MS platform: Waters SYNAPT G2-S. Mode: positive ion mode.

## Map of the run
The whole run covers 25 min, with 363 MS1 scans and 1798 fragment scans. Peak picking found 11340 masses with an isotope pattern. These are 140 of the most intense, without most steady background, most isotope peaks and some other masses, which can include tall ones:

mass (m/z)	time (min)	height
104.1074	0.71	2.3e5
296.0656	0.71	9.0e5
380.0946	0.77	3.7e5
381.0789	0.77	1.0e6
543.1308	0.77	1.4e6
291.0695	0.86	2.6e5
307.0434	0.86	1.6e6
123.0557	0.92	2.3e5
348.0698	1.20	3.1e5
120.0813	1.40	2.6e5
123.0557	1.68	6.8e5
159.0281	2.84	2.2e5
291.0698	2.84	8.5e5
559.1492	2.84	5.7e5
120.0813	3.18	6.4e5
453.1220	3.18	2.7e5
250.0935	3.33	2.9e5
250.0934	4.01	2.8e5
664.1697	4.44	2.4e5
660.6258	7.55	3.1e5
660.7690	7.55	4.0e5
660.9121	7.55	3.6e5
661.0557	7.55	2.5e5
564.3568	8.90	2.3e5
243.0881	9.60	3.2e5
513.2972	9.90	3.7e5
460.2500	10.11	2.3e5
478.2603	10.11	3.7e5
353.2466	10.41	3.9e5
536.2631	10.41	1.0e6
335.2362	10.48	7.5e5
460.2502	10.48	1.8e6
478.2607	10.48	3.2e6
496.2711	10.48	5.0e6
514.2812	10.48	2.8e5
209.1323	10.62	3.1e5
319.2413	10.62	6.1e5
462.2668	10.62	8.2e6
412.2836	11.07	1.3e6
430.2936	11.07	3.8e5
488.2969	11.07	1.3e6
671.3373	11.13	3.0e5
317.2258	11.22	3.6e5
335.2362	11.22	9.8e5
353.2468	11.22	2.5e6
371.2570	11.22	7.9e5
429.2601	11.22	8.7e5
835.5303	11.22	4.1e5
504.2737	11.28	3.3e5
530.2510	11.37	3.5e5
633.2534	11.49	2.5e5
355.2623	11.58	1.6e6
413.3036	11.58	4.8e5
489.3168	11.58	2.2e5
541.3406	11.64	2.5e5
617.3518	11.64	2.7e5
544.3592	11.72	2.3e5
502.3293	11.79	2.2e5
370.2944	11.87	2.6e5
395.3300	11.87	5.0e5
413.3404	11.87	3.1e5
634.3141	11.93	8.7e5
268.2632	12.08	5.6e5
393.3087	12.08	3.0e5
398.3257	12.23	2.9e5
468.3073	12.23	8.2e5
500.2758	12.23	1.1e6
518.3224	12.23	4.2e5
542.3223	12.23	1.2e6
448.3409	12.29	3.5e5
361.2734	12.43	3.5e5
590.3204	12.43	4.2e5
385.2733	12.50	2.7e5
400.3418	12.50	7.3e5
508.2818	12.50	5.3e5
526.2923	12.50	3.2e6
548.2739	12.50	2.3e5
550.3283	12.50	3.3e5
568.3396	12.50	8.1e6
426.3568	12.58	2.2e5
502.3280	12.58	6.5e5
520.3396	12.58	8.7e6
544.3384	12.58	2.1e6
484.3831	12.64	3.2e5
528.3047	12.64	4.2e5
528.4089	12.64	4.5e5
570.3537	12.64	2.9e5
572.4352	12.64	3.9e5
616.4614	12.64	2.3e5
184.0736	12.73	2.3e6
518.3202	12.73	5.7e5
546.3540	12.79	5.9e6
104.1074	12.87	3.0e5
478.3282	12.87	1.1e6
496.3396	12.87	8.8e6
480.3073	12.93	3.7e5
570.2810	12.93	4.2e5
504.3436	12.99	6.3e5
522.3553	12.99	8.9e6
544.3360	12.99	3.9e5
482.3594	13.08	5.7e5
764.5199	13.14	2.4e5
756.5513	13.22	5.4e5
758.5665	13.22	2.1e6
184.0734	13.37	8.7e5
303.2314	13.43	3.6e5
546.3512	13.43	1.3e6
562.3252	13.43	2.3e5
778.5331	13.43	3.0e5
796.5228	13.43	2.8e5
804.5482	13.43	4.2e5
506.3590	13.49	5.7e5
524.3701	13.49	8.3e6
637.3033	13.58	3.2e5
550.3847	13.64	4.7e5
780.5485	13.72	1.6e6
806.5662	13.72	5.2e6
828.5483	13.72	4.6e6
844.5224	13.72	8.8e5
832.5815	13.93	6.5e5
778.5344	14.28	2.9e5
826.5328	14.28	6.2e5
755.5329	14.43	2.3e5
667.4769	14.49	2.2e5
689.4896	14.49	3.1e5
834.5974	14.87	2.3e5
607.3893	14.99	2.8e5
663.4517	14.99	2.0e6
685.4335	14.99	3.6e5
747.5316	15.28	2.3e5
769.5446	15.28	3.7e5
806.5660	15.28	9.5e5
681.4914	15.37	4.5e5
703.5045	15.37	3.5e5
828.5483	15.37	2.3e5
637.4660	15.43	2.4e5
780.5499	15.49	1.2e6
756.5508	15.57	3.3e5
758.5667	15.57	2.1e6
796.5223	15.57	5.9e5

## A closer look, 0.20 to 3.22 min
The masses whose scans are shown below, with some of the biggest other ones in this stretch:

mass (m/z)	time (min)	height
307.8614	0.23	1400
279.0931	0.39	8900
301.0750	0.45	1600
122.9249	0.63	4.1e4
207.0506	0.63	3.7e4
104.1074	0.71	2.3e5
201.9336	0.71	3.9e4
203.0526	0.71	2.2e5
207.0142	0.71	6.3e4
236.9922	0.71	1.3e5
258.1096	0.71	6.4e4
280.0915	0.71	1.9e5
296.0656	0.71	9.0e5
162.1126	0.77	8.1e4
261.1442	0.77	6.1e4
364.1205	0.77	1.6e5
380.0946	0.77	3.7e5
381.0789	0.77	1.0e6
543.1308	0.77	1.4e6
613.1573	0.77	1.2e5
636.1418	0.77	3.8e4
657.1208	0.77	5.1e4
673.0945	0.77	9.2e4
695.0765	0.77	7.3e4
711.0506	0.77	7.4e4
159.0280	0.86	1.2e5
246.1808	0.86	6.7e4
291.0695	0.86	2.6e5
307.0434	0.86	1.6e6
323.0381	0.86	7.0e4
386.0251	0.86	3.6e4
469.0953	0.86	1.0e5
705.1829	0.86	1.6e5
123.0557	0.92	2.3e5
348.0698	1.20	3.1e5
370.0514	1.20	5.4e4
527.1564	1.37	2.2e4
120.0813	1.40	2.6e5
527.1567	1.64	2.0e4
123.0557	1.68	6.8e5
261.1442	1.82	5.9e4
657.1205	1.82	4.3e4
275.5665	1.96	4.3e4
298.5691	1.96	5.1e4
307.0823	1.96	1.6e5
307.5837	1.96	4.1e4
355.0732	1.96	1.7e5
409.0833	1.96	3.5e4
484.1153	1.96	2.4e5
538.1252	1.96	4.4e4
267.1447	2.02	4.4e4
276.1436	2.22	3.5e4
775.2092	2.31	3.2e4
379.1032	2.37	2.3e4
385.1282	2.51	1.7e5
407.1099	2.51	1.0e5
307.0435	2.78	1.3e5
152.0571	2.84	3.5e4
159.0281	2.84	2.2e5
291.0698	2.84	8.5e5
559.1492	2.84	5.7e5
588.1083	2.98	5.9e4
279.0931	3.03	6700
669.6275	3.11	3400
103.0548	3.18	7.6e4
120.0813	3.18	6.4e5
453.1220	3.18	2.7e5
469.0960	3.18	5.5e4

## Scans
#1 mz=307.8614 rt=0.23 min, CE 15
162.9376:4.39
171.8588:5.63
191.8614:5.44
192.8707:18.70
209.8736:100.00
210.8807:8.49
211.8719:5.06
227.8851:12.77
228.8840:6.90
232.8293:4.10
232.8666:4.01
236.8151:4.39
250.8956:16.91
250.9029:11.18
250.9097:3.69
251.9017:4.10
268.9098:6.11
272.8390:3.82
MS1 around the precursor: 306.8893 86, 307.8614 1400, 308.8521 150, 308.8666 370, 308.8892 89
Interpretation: Reads as inorganic or metal-containing ion. This scan alone may not settle the call. Confidence 0.78.

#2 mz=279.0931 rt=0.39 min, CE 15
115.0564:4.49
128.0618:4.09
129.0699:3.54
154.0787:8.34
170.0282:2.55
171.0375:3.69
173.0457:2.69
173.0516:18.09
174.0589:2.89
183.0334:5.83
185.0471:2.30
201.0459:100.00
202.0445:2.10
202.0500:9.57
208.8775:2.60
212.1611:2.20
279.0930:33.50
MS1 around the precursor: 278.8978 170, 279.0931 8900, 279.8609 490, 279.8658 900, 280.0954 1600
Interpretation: Ion formula probably C18H16OP+. This scan alone may not settle the call.

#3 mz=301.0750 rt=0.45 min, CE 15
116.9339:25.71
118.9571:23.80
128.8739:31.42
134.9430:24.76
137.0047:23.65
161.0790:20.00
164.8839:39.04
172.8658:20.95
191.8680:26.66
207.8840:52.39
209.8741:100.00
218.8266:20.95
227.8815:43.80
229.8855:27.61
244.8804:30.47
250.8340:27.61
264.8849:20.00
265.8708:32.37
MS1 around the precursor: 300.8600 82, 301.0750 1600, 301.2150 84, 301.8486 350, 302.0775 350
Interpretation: Ion formula probably C18H15NaOP+. This ion alone may not settle the call. Some main peaks are unassigned, so the spectrum may be mixed.

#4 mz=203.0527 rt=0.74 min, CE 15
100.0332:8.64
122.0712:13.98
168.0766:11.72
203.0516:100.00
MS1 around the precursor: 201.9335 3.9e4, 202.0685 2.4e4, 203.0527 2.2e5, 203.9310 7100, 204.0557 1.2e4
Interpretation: Ion formula probably C6H12NaO6+. May be an in-source fragment.

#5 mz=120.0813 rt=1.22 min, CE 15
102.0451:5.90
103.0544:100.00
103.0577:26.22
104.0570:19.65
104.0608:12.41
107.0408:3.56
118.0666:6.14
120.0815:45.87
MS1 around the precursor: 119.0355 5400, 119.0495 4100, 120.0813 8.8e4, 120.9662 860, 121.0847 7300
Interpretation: Losses from the precursor: NH3 to 103.0544. Small ions: 103.0544 C8H7+. Formula: undetermined. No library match.

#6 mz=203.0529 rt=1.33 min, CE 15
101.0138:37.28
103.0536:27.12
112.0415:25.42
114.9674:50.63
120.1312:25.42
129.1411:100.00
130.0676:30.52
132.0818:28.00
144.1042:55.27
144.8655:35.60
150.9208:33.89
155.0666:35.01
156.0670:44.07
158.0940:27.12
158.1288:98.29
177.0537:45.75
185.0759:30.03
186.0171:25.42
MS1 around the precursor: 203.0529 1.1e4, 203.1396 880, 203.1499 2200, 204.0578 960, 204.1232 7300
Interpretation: Formula: undetermined. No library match.

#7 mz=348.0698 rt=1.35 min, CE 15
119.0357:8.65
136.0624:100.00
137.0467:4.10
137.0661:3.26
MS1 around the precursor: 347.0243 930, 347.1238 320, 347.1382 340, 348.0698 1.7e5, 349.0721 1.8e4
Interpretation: [M+H]+ of C10H14N5O7P; probably adenosine 5'-monophosphate, Nc1ncnc2c1ncn2C1OC(COP(=O)(O)O)C(O)C1O or a near isomer. Confidence 0.84.
Peak formulas, by exact mass: 119.0357: C5H3N4+; 136.0624: C5H6N5+; 137.0467: C5H5N4O+
Ranked candidates for C10H14N5O7P [M+H]+: adenosine 5'-monophosphate, Nc1ncnc2c1ncn2C1OC(COP(=O)(O)O)C(O)C1O, p=0.29; 3'-AMP, Nc1ncnc2c1ncn2C1OC(CO)C(OP(=O)(O)O)C1O, p=0.05; 2'-Adenylic acid, Nc1ncnc2c1ncn2C1OC(CO)C(O)C1OP(=O)(O)O, p=0.04; none of these, p=0.62

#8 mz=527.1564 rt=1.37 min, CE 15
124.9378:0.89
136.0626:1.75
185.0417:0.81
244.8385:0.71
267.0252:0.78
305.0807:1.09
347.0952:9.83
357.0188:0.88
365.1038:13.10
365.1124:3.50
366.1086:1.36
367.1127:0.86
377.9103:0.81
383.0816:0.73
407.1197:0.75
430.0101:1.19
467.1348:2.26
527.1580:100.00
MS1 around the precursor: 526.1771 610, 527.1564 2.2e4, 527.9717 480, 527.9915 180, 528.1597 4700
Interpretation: The ion is C18H32NaO16+. This scan alone may not settle the call.

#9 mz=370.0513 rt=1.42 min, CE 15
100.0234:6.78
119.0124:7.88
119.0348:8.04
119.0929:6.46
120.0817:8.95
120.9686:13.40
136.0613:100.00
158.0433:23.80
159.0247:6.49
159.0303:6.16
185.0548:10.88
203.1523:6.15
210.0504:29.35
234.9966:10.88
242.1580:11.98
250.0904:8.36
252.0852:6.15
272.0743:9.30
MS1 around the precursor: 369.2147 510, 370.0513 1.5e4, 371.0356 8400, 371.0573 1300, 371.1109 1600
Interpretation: Comes out with scan 7, and together they fit one molecule, C10H14N5O7P, as [M+H]+ there and [M+Na]+ here. So this ion is probably C10H14N5NaO7P+.
Peak formulas, by exact mass: 120.0817: C8H10N+; 120.9686: C2H2O4P+

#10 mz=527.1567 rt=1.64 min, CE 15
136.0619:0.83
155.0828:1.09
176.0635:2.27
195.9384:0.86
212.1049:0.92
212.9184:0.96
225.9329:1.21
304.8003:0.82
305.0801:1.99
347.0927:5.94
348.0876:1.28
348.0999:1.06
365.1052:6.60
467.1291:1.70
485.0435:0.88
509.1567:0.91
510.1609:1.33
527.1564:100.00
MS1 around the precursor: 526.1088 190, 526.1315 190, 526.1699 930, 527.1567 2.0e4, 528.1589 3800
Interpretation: Losses from the precursor: C6H10O5 to 365.1052. Formula: undetermined. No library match.

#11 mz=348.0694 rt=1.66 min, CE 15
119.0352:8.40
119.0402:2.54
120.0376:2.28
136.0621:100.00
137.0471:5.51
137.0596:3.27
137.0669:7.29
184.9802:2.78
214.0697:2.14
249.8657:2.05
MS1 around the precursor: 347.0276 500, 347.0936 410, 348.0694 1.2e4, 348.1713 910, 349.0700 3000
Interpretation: [M+H]+ of C10H14N5O7P; probably adenosine 5'-monophosphate, Nc1ncnc2c1ncn2C1OC(COP(=O)(O)O)C(O)C1O or a near isomer. Confidence 0.81.
Peak formulas, by exact mass: 136.0621: C5H6N5+
Ranked candidates for C10H14N5O7P [M+H]+: adenosine 5'-monophosphate, Nc1ncnc2c1ncn2C1OC(COP(=O)(O)O)C(O)C1O, p=0.27; 3'-AMP, Nc1ncnc2c1ncn2C1OC(CO)C(OP(=O)(O)O)C1O, p=0.05; 2'-Adenylic acid, Nc1ncnc2c1ncn2C1OC(CO)C(O)C1OP(=O)(O)O, p=0.04; none of these, p=0.64

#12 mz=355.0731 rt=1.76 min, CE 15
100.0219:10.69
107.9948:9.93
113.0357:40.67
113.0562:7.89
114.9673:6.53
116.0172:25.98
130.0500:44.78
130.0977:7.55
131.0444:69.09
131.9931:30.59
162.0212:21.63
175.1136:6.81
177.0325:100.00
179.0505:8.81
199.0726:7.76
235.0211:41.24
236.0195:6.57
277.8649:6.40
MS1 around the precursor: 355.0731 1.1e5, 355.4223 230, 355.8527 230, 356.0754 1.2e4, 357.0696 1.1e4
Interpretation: Tentatively Cys-Gly disulfide, NC(CSSCC(N)C(=O)NCC(=O)O)C(=O)NCC(=O)O or a related isomer (C10H18N4O6S2, [M+H]+). Confidence 0.52.
Peak formulas, by exact mass: 100.0219: C4H6NS+; 107.9948: C2H6NS2+; 113.0357: C4H5N2O2+; 114.9673: C4H3S2+; 116.0172: C4H6NOS+; 130.0500: C5H8NO3+; 130.0977: C5H12N3O+; 177.0325: C5H9N2O3S+; 199.0726: C8H11N2O4+; 235.0211: C7H11N2O3S2+
Ranked candidates for C10H18N4O6S2 [M+H]+: Cys-Gly disulfide, NC(CSSCC(N)C(=O)NCC(=O)O)C(=O)NCC(=O)O, p=0.36; none of these, p=0.64

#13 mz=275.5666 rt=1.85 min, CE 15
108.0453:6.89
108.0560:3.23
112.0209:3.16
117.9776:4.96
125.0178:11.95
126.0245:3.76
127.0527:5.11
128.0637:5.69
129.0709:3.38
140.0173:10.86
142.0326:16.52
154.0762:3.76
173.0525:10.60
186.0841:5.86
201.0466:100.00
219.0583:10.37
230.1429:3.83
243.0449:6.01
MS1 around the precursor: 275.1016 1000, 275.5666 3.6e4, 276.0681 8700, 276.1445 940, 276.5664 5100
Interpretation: Reads as multiply charged ion. This ion alone may not settle the call. Confidence 0.90.

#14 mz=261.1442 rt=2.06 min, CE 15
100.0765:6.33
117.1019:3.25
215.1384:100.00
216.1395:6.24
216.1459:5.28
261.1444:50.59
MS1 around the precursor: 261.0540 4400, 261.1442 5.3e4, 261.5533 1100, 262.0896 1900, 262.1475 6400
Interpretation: Ion formula probably C11H21N2O5+. The call may need more than this one scan.

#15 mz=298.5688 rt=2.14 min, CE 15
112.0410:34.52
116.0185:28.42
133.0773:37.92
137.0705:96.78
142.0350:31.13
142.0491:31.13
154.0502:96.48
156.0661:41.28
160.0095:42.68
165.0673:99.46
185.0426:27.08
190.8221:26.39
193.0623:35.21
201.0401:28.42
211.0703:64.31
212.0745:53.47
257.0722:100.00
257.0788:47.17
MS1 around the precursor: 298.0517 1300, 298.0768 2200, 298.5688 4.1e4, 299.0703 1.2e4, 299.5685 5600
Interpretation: Reads as multiply charged ion. This ion alone may not settle the call. Confidence 0.90.

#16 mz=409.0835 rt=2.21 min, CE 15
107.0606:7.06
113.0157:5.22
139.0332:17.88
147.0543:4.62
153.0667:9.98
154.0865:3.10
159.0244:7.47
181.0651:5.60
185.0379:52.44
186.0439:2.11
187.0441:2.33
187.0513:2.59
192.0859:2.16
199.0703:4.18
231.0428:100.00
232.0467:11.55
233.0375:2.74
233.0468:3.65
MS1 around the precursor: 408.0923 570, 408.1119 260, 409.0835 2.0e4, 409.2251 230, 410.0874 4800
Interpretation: Small ions: 153.0667 C7H9N2O2+, 107.0606 C6H7N2+. Formula: undetermined. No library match.

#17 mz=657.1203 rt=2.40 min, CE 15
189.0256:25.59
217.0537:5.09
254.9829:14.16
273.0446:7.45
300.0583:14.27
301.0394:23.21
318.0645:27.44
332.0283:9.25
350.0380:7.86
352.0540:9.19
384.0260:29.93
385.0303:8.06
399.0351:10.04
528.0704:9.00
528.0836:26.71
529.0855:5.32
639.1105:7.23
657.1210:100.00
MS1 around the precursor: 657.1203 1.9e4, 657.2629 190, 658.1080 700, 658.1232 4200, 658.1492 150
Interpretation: Formula: undetermined. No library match.

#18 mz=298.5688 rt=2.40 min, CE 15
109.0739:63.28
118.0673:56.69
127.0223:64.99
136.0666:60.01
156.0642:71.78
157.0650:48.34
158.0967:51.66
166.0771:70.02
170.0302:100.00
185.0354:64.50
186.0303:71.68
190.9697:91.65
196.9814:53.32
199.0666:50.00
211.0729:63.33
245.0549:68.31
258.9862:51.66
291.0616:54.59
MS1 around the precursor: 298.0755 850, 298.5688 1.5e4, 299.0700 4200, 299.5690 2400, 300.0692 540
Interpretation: Formula: undetermined. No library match.

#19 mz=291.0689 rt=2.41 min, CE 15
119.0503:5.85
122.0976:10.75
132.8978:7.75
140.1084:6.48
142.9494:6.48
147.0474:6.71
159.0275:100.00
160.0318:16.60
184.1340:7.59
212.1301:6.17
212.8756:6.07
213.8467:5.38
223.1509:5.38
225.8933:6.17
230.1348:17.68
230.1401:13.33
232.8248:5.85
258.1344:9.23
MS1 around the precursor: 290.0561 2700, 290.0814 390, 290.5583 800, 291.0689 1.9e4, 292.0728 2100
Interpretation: Likely Inosine, O=c1nc[nH]c2c1ncn2C1OC(CO)C(O)C1O (C10H12N4O5, [M+Na]+). This scan alone may not settle the call. Confidence 0.87.
Peak formulas, by exact mass: 119.0503: C8H7O+; 122.0976: C8H12N+
Ranked candidates for C10H12N4O5 [M+Na]+: Inosine, O=c1nc[nH]c2c1ncn2C1OC(CO)C(O)C1O, p=0.87; none of these, p=0.13

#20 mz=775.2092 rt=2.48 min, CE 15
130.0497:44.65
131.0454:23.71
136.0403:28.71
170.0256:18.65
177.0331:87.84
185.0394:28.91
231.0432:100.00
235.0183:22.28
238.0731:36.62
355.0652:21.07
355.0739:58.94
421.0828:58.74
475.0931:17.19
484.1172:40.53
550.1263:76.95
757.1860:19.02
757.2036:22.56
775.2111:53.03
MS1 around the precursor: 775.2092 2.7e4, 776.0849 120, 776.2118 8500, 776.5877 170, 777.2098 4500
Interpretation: Ion formula probably C26H43N6O17S2+. Confidence 0.59.
Peak formulas, by exact mass: 130.0497: C5H8NO3+; 131.0454: C4H7N2O3+; 136.0403: C7H6NO2+; 757.2036: C26H41N6O16S2+; 775.2111: C26H43N6O17S2+ precursor
Ranked candidates for C26H42N6O17S2 [M+H]+: NC(CCC(=O)NC(CSSCC(NC(=O)CCC(NCC(=O)C(O)C(O)C(O)CO)C(=O)O)C(=O)NCC(=O)O)C(=O)NCC(=O)O)C(=O)O (in silico), p=0.17; none of these, p=0.83

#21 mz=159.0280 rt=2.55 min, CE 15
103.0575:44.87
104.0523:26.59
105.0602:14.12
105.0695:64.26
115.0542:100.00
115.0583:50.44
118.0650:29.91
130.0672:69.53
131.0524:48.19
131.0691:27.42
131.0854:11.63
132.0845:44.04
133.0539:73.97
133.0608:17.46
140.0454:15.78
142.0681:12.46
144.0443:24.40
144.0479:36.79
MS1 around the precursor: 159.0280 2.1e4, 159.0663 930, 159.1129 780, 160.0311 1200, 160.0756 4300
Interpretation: Appears at about the same time as scan 19, whose fragments include this mass, so it may be a piece formed before the scan. Going by this scan only: Formula: undetermined. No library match.

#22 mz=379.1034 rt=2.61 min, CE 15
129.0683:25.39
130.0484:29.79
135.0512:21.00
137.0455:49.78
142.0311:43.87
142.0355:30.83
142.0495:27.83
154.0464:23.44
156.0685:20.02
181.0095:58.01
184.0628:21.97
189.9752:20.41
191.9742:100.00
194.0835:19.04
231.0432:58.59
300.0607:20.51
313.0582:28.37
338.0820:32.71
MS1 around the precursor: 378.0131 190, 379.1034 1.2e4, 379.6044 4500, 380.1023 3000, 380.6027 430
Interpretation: Small ions: 142.0495 C6H8NO3+. Formula: undetermined. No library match.

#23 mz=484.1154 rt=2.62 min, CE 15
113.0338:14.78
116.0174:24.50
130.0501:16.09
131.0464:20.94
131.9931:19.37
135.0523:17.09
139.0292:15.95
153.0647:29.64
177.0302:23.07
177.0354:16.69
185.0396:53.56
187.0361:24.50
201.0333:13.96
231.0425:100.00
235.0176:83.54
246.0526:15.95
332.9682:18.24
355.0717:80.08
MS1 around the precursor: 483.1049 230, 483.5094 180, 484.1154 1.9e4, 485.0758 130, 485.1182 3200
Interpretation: Small ions: 130.0501 C5H8NO3+. Formula: undetermined. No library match.

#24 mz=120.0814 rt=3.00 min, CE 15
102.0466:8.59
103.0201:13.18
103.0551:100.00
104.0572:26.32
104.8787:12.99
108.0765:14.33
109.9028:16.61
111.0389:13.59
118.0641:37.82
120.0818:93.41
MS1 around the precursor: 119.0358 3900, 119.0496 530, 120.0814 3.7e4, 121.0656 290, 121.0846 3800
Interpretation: Losses from the precursor: NH3 to 103.0551. Small ions: 103.0551 C8H7+. Formula: undetermined. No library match.

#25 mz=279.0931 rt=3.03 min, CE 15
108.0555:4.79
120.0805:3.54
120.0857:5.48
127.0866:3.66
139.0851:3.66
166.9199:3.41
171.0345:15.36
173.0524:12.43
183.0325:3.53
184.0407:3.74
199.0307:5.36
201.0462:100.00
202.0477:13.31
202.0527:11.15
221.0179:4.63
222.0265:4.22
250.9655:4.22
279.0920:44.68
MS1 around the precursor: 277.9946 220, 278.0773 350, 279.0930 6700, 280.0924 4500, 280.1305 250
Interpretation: [M+H]+ of C18H15OP; best candidate, uncertain: Triphenylphosphine oxide, O=P(c1ccccc1)(c1ccccc1)c1ccccc1. Confidence 0.70.
Peak formulas, by exact mass: 199.0307: C12H8OP+; 201.0462: C12H10OP+; 279.0920: C18H16OP+ precursor
Ranked candidates for C18H15OP [M+H]+: Triphenylphosphine oxide, O=P(c1ccccc1)(c1ccccc1)c1ccccc1, p=0.70; none of these, p=0.30

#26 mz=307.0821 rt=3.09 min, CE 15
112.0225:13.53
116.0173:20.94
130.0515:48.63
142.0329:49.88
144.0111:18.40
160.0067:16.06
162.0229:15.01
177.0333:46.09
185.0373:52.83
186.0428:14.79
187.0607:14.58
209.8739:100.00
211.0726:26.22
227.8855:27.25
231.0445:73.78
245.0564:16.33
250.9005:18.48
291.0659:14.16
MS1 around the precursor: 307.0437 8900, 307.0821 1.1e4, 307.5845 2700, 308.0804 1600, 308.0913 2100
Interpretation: Formula: undetermined. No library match. The spectrum may be mixed.

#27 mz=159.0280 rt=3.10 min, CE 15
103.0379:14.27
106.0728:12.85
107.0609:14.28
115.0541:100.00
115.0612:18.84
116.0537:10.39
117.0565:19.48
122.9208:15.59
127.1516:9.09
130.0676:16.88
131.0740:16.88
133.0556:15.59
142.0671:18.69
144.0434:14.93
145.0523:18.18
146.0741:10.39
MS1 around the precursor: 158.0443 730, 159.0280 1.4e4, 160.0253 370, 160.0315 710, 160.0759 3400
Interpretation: This mass peaks at the same time as that of scan 19, which has this ion among its fragments, so it may be a piece broken off in the ion source. From this scan alone: The ion is C6H7O5+. This scan alone may not settle the call. Some main peaks are unassigned, so the spectrum may be mixed.

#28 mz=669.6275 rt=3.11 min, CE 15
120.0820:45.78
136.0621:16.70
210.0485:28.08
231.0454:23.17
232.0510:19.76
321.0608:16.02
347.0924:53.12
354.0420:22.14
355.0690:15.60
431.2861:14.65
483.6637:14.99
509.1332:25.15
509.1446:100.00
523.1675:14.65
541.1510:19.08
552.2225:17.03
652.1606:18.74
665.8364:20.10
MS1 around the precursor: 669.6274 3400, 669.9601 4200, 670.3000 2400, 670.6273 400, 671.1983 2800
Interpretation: Small ions: 136.0621 C5H6N5+. Often a marker: 136.0621 (protonated adenine); isomers are possible. Formula: undetermined. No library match. The spectrum may be mixed.

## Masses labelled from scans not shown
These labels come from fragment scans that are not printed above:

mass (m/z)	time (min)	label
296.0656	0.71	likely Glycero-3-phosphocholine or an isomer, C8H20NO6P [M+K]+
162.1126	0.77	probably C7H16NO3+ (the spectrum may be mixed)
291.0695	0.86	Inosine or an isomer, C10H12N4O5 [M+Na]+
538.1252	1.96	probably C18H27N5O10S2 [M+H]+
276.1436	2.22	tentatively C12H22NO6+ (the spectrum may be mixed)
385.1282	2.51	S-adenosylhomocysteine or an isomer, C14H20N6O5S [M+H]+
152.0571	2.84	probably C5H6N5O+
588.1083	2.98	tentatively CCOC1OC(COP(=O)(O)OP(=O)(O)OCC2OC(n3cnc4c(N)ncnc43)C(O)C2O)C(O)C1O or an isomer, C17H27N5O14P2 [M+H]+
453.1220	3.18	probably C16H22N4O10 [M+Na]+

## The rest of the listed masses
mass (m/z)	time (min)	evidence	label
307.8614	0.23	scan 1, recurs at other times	probably an inorganic or metal-containing ion (perhaps background, or a peak's tail)
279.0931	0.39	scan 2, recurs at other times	tentatively C18H16OP+ (perhaps background, or a peak's tail)
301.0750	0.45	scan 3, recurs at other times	tentatively C18H15NaOP+ (the spectrum may be mixed) (perhaps background, or a peak's tail)
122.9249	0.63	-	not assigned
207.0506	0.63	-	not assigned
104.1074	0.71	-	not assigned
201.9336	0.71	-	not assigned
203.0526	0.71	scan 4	tentatively C6H12NaO6+
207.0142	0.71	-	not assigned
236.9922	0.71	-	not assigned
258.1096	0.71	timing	probably [M+H]+ of the molecule that gives 296.0656 (likely Glycero-3-phosphocholine or an isomer)
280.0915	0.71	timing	probably [M+Na]+ of the molecule that gives 296.0656 (likely Glycero-3-phosphocholine or an isomer)
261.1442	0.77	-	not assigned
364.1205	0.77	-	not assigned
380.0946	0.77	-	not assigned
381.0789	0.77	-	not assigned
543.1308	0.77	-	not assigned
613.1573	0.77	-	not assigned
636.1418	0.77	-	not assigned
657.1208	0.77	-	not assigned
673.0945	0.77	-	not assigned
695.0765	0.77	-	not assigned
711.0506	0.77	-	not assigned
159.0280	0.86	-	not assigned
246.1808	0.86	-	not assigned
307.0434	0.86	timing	probably [M+K]+ of the molecule that gives 291.0695 (Inosine or an isomer)
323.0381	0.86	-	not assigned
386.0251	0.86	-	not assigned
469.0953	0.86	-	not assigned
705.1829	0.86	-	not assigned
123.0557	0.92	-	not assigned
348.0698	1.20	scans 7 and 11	likely adenosine 5'-monophosphate or an isomer, C10H14N5O7P [M+H]+
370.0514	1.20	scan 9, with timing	probably [M+Na]+ of the molecule that gives 348.0698 (likely adenosine 5'-monophosphate or an isomer)
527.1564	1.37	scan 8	probably C18H32NaO16+
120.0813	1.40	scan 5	not assigned
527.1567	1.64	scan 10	not assigned
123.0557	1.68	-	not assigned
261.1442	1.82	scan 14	tentatively C11H21N2O5+
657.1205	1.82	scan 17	not assigned
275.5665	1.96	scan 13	probably a multiply charged ion
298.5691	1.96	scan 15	probably a multiply charged ion
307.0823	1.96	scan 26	not assigned
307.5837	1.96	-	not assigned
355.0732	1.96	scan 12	tentatively Cys-Gly disulfide or an isomer, C10H18N4O6S2 [M+H]+
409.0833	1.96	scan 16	not assigned
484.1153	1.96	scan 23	not assigned
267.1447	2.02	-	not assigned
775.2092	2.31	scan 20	tentatively C26H43N6O17S2+
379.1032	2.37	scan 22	not assigned
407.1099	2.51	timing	probably [M+Na]+ of the molecule that gives 385.1282 (S-adenosylhomocysteine or an isomer)
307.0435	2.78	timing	probably [M+K]+ of the molecule that gives 291.0698 (likely Inosine)
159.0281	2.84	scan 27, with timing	C6H7O5+, probably an in-source fragment of the molecule that gives 291.0698 (likely Inosine)
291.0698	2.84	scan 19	likely Inosine, C10H12N4O5 [M+Na]+
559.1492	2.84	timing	probably [2M+Na]+ of the molecule that gives 291.0698 (likely Inosine)
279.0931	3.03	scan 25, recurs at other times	tentatively Triphenylphosphine oxide, C18H15OP [M+H]+, usually a lab contaminant (perhaps background, or a peak's tail)
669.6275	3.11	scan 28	not assigned
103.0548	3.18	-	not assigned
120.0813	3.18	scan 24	not assigned
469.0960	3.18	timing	probably [M+K]+ of the molecule that gives 453.1220 (C16H22N4O10)

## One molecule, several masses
- At 0.71 min, 3 masses probably come from one molecule, likely Glycero-3-phosphocholine or an isomer (C8H20NO6P): 296.0656 [M+K]+, 258.1096 [M+H]+ and 280.0915 [M+Na]+.
- At 0.86 min, 2 masses probably come from one molecule, Inosine or an isomer (C10H12N4O5): 291.0695 [M+Na]+ and 307.0434 [M+K]+.
- At 1.20 min, 2 masses probably come from one molecule, likely adenosine 5'-monophosphate or an isomer (C10H14N5O7P): 348.0698 [M+H]+ and 370.0514 [M+Na]+.
- At 2.51 min, 2 masses probably come from one molecule, S-adenosylhomocysteine or an isomer (C14H20N6O5S): 385.1282 [M+H]+ and 407.1099 [M+Na]+.
- At 2.84 min, 4 masses probably come from one molecule, likely Inosine (C10H12N4O5): 291.0698 [M+Na]+, 307.0435 [M+K]+, 559.1492 [2M+Na]+ and 159.0281 fragment.
- At 3.18 min, 2 masses probably come from one molecule, C16H22N4O10: 453.1220 [M+Na]+ and 469.0960 [M+K]+.